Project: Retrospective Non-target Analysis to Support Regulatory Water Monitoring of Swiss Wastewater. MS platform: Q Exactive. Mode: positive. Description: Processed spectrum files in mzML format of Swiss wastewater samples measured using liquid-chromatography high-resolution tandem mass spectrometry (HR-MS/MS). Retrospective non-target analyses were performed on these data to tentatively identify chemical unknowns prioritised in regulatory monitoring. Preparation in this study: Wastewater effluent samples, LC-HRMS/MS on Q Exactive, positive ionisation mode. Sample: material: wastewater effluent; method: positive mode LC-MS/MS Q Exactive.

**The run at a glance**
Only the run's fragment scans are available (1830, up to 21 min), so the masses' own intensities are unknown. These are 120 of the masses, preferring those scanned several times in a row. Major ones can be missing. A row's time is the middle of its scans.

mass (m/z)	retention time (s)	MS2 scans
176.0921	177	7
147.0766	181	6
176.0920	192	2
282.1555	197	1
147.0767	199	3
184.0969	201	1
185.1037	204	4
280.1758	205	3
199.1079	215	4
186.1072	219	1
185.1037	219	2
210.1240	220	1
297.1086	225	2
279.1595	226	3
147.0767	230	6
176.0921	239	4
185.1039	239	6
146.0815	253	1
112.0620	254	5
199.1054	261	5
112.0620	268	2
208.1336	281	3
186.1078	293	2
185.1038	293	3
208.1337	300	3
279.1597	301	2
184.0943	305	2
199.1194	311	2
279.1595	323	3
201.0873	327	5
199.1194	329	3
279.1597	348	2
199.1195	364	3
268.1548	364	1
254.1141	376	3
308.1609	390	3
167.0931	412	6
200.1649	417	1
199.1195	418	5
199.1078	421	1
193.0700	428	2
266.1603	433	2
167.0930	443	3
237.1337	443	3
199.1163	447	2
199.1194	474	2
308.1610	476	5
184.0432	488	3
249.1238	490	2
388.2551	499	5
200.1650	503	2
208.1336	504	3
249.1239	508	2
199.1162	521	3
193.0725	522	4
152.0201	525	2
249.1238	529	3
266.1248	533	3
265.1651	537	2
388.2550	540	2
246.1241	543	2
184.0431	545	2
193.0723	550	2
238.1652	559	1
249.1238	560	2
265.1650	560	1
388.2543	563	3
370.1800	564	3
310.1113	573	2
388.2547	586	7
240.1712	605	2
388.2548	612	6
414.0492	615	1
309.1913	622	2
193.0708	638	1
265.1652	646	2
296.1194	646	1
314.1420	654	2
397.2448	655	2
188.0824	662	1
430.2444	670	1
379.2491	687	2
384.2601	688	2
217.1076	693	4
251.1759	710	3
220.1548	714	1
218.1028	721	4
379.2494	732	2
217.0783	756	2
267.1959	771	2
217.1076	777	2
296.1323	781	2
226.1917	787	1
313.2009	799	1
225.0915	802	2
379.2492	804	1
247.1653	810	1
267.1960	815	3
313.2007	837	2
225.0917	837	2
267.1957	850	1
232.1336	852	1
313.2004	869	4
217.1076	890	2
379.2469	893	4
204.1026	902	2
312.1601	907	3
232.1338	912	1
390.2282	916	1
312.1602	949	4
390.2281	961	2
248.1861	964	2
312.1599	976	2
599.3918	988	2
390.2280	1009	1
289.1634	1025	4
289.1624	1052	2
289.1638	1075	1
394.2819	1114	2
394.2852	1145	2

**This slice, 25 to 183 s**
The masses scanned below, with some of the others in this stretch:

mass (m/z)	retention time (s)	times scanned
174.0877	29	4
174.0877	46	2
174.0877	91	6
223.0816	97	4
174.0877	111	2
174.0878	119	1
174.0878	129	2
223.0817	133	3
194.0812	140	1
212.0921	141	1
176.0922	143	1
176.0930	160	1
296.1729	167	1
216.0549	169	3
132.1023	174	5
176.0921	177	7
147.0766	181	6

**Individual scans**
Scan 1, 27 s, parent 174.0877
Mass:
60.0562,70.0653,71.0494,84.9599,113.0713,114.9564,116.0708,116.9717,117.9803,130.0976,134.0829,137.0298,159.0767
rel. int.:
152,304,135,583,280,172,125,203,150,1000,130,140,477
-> Tentative composition C6H12N3O3+.
Candidates for C6H11N3O3 [M+H]+, with the chance of each: 2-oxoarginine, N=C(N)NCCCC(=O)C(=O)O (0.33) | not listed (0.67)
Peak assignments: 70.0653 C4H8N+ | 71.0494 C4H7O+ | 113.0713 C5H9N2O+ | 116.0708 C5H10NO2+ | 130.0976 C5H12N3O+

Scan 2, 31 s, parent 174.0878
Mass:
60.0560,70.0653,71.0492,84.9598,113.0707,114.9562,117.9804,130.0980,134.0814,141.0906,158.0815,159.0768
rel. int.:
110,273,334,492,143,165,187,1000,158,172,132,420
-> Tentative composition C6H12N3O3+.
Candidates for C6H11N3O3 [M+H]+, with the chance of each: 2-oxoarginine, N=C(N)NCCCC(=O)C(=O)O (0.33) | not listed (0.67)
Peak assignments: 70.0653 C4H8N+ | 71.0492 C4H7O+ | 113.0707 C5H9N2O+ | 130.0980 C5H12N3O+ | 134.0814 C5H12NO3+

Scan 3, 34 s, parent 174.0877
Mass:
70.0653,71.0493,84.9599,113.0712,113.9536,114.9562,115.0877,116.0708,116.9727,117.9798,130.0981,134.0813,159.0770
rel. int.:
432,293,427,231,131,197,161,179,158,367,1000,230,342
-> Tentative composition C6H12N3O3+.
Candidates for C6H11N3O3 [M+H]+, with the chance of each: 2-oxoarginine, N=C(N)NCCCC(=O)C(=O)O (0.33) | not listed (0.67)
Peak assignments: 70.0653 C4H8N+ | 71.0493 C4H7O+ | 113.0712 C5H9N2O+ | 115.0877 C5H11N2O+ | 116.0708 C5H10NO2+ | 130.0981 C5H12N3O+ | 134.0813 C5H12NO3+

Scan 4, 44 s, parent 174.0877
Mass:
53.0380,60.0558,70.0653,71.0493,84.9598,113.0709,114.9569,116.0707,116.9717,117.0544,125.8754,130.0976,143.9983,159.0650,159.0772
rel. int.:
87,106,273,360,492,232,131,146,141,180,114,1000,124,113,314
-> Tentative composition C6H12N3O3+.
Candidates for C6H11N3O3 [M+H]+, with the chance of each: 2-oxoarginine, N=C(N)NCCCC(=O)C(=O)O (0.33) | not listed (0.67)
Peak assignments: 53.0380 C4H5+ | 70.0653 C4H8N+ | 71.0493 C4H7O+ | 113.0709 C5H9N2O+ | 116.0707 C5H10NO2+ | 117.0544 C5H9O3+ | 130.0976 C5H12N3O+

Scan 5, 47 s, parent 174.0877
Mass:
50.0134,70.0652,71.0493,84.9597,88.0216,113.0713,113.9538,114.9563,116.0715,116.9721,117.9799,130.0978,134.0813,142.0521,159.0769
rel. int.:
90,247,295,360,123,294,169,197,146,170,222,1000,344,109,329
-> Tentative composition C6H12N3O3+.
Candidates for C6H11N3O3 [M+H]+, with the chance of each: 2-oxoarginine, N=C(N)NCCCC(=O)C(=O)O (0.33) | not listed (0.67)
Peak assignments: 70.0652 C4H8N+ | 71.0493 C4H7O+ | 113.0713 C5H9N2O+ | 116.0715 C5H10NO2+ | 130.0978 C5H12N3O+ | 134.0813 C5H12NO3+

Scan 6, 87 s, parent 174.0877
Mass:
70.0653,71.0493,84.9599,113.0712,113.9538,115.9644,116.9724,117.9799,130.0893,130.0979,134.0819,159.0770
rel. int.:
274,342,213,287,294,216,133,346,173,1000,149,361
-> Tentative composition C6H12N3O3+.
Candidates for C6H11N3O3 [M+H]+, with the chance of each: 2-oxoarginine, N=C(N)NCCCC(=O)C(=O)O (0.33) | not listed (0.67)
Peak assignments: 70.0653 C4H8N+ | 71.0493 C4H7O+ | 113.0712 C5H9N2O+ | 130.0979 C5H12N3O+ | 134.0819 C5H12NO3+

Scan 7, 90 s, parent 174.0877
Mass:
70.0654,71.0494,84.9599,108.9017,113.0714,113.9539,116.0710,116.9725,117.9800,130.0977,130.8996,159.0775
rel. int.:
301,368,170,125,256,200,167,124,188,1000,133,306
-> Tentative composition C6H12N3O3+.
Candidates for C6H11N3O3 [M+H]+, with the chance of each: 2-oxoarginine, N=C(N)NCCCC(=O)C(=O)O (0.33) | not listed (0.67)
Peak assignments: 70.0654 C4H8N+ | 71.0494 C4H7O+ | 113.0714 C5H9N2O+ | 116.0710 C5H10NO2+ | 130.0977 C5H12N3O+

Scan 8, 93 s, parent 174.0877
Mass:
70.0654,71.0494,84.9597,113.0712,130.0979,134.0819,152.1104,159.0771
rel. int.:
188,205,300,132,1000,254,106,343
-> Tentative composition C6H12N3O3+.
Candidates for C6H11N3O3 [M+H]+, with the chance of each: 2-oxoarginine, N=C(N)NCCCC(=O)C(=O)O (0.33) | not listed (0.67)
Peak assignments: 70.0654 C4H8N+ | 71.0494 C4H7O+ | 113.0712 C5H9N2O+ | 130.0979 C5H12N3O+ | 134.0819 C5H12NO3+

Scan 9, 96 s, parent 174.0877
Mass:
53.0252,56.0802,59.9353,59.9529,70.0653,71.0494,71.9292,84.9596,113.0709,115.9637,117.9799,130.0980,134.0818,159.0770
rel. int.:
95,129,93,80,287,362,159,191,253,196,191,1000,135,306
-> Tentative composition C6H12N3O3+.
Candidates for C6H11N3O3 [M+H]+, with the chance of each: 2-oxoarginine, N=C(N)NCCCC(=O)C(=O)O (0.33) | not listed (0.67)
Peak assignments: 70.0653 C4H8N+ | 71.0494 C4H7O+ | 113.0709 C5H9N2O+ | 130.0980 C5H12N3O+ | 134.0818 C5H12NO3+

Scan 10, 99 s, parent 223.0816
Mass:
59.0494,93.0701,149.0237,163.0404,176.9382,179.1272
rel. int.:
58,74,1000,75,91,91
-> Small ions: 59.0494 C3H7O+.

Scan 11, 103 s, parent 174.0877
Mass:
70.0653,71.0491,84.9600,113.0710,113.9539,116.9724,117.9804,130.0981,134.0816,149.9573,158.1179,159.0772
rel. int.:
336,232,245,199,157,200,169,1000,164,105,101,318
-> Tentative composition C6H12N3O3+.
Candidates for C6H11N3O3 [M+H]+, with the chance of each: 2-oxoarginine, N=C(N)NCCCC(=O)C(=O)O (0.33) | not listed (0.67)
Peak assignments: 70.0653 C4H8N+ | 71.0491 C4H7O+ | 113.0710 C5H9N2O+ | 130.0981 C5H12N3O+ | 134.0816 C5H12NO3+

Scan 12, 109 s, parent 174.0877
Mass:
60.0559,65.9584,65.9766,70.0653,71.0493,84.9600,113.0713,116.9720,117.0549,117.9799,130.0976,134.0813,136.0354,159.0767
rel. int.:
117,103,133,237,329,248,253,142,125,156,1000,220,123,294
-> Tentative composition C6H12N3O3+.
Candidates for C6H11N3O3 [M+H]+, with the chance of each: 2-oxoarginine, N=C(N)NCCCC(=O)C(=O)O (0.33) | not listed (0.67)
Peak assignments: 70.0653 C4H8N+ | 71.0493 C4H7O+ | 113.0713 C5H9N2O+ | 117.0549 C5H9O3+ | 130.0976 C5H12N3O+ | 134.0813 C5H12NO3+

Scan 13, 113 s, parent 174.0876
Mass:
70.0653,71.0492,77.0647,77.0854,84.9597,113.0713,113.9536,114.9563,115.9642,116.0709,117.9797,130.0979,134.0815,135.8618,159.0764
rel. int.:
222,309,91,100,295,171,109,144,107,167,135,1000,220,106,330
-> Tentative composition C6H12N3O3+.
Candidates for C6H11N3O3 [M+H]+, with the chance of each: 2-oxoarginine, N=C(N)NCCCC(=O)C(=O)O (0.33) | not listed (0.67)
Peak assignments: 70.0653 C4H8N+ | 71.0492 C4H7O+ | 113.0713 C5H9N2O+ | 116.0709 C5H10NO2+ | 130.0979 C5H12N3O+ | 134.0815 C5H12NO3+

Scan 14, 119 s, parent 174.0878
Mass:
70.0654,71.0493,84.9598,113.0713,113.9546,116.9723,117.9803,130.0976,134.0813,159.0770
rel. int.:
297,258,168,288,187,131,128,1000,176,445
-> Tentative composition C6H12N3O3+.
Candidates for C6H11N3O3 [M+H]+, with the chance of each: 2-oxoarginine, N=C(N)NCCCC(=O)C(=O)O (0.33) | not listed (0.67)
Peak assignments: 70.0654 C4H8N+ | 71.0493 C4H7O+ | 113.0713 C5H9N2O+ | 130.0976 C5H12N3O+ | 134.0813 C5H12NO3+

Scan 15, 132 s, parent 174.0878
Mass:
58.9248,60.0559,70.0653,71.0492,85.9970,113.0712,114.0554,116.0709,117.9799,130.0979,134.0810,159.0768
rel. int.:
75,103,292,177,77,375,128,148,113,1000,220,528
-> Tentative composition C6H12N3O3+.
Candidates for C6H11N3O3 [M+H]+, with the chance of each: 2-oxoarginine, N=C(N)NCCCC(=O)C(=O)O (0.33) | not listed (0.67)
Peak assignments: 70.0653 C4H8N+ | 71.0492 C4H7O+ | 113.0712 C5H9N2O+ | 114.0554 C5H8NO2+ | 116.0709 C5H10NO2+ | 130.0979 C5H12N3O+ | 134.0810 C5H12NO3+

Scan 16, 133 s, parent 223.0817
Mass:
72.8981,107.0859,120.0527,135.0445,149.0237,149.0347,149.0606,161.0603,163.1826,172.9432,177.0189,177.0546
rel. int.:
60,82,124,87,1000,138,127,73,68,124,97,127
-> Small ions: 149.0347 C7H5N2O2+.

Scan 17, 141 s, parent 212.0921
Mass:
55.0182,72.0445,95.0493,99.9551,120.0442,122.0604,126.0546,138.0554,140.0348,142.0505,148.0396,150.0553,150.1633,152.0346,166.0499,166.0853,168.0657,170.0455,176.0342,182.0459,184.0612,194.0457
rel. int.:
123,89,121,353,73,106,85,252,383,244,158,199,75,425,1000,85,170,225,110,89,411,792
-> Composition C10H14NO4+; not identified further.
Peak assignments: 55.0182 C3H3O+ | 72.0445 C3H6NO+ | 95.0493 C6H7O+ | 120.0442 C7H6NO+ | 122.0604 C7H8NO+ | 126.0546 C6H8NO2+ | 138.0554 C7H8NO2+ | 140.0348 C6H6NO3+ | 142.0505 C6H8NO3+ | 148.0396 C8H6NO2+ | 150.0553 C8H8NO2+ | 152.0346 C7H6NO3+ | 166.0499 C8H8NO3+ | 168.0657 C8H10NO3+ | 170.0455 C7H8NO4+ | 182.0459 C8H8NO4+ | 184.0612 C8H10NO4+

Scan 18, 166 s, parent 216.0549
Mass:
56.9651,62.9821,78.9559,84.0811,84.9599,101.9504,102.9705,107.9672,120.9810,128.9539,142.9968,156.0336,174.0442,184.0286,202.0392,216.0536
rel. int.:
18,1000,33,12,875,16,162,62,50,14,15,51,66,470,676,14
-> Likely calcium adduct ion: CaC7H14NO4+.

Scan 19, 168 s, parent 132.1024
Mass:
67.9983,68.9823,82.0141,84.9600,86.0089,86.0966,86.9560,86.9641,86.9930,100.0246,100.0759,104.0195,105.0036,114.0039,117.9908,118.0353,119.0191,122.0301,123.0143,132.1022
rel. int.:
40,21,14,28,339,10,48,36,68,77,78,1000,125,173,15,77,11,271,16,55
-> Composition C6H14NO2+; not identified further. Some main peaks are unassigned, so the spectrum may be mixed.

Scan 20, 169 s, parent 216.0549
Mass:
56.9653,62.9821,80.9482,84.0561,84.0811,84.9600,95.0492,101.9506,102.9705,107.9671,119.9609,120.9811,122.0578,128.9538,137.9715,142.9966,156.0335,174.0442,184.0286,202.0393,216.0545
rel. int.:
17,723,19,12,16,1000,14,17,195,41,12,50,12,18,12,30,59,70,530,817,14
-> Likely calcium adduct ion: CaC7H14NO4+.

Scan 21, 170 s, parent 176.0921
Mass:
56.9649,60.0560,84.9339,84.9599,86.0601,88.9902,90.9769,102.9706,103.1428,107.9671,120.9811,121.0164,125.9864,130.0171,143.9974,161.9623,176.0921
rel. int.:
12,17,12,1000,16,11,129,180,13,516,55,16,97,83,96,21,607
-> Tentative composition C7H14NO4+. This spectrum alone may not be enough to confirm it. Some main peaks are unassigned, so the spectrum may be mixed.

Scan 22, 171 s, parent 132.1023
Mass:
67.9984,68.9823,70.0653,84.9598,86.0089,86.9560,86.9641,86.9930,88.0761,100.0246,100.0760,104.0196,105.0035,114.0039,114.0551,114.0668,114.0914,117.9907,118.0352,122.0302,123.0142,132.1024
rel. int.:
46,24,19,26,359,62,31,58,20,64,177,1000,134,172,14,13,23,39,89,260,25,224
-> Ion C6H14NO2+, likely [M+H]+ of C6H13NO2; structure open. Some main peaks are unassigned, so the spectrum may be mixed.

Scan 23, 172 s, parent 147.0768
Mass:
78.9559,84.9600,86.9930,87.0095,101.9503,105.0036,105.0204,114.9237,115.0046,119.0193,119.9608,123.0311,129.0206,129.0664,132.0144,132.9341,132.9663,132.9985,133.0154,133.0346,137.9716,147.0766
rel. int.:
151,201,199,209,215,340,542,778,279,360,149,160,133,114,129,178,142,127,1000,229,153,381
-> Tentative composition C5H11N2O3+. This spectrum alone may not be enough to confirm it. Some main peaks are unassigned, so the spectrum may be mixed.

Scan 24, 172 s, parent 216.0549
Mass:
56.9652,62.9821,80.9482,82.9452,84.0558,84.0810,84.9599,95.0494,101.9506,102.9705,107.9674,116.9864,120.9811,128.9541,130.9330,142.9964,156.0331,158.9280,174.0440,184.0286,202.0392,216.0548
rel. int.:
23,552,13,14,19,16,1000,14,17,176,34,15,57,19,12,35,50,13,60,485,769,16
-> Likely calcium adduct ion: CaC7H14NO4+.

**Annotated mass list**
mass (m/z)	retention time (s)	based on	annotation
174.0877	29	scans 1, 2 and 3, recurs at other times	tentatively C6H12N3O3+ (perhaps background, or a peak's tail)
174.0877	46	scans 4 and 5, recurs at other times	tentatively C6H12N3O3+ (perhaps background, or a peak's tail)
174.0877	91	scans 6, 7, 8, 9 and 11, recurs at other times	tentatively C6H12N3O3+ (perhaps background, or a peak's tail)
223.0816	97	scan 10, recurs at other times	unknown (perhaps background, or a peak's tail)
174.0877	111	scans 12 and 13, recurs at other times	tentatively C6H12N3O3+ (perhaps background, or a peak's tail)
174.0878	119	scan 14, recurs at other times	tentatively C6H12N3O3+ (perhaps background, or a peak's tail)
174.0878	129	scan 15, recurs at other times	tentatively C6H12N3O3+ (perhaps background, or a peak's tail)
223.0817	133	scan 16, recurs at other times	unknown (perhaps background, or a peak's tail)
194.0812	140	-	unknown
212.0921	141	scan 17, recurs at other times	C10H14NO4+ (perhaps background, or a peak's tail)
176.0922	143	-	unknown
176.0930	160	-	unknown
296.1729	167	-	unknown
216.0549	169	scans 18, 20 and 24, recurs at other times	probably a calcium adduct ion (perhaps background, or a peak's tail)
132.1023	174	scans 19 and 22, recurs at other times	probably C6H13NO2 [M+H]+ (the spectrum may be mixed) (perhaps background, or a peak's tail)
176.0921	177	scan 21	tentatively C7H14NO4+ (the spectrum may be mixed)
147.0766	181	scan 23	tentatively C5H11N2O3+ (the spectrum may be mixed)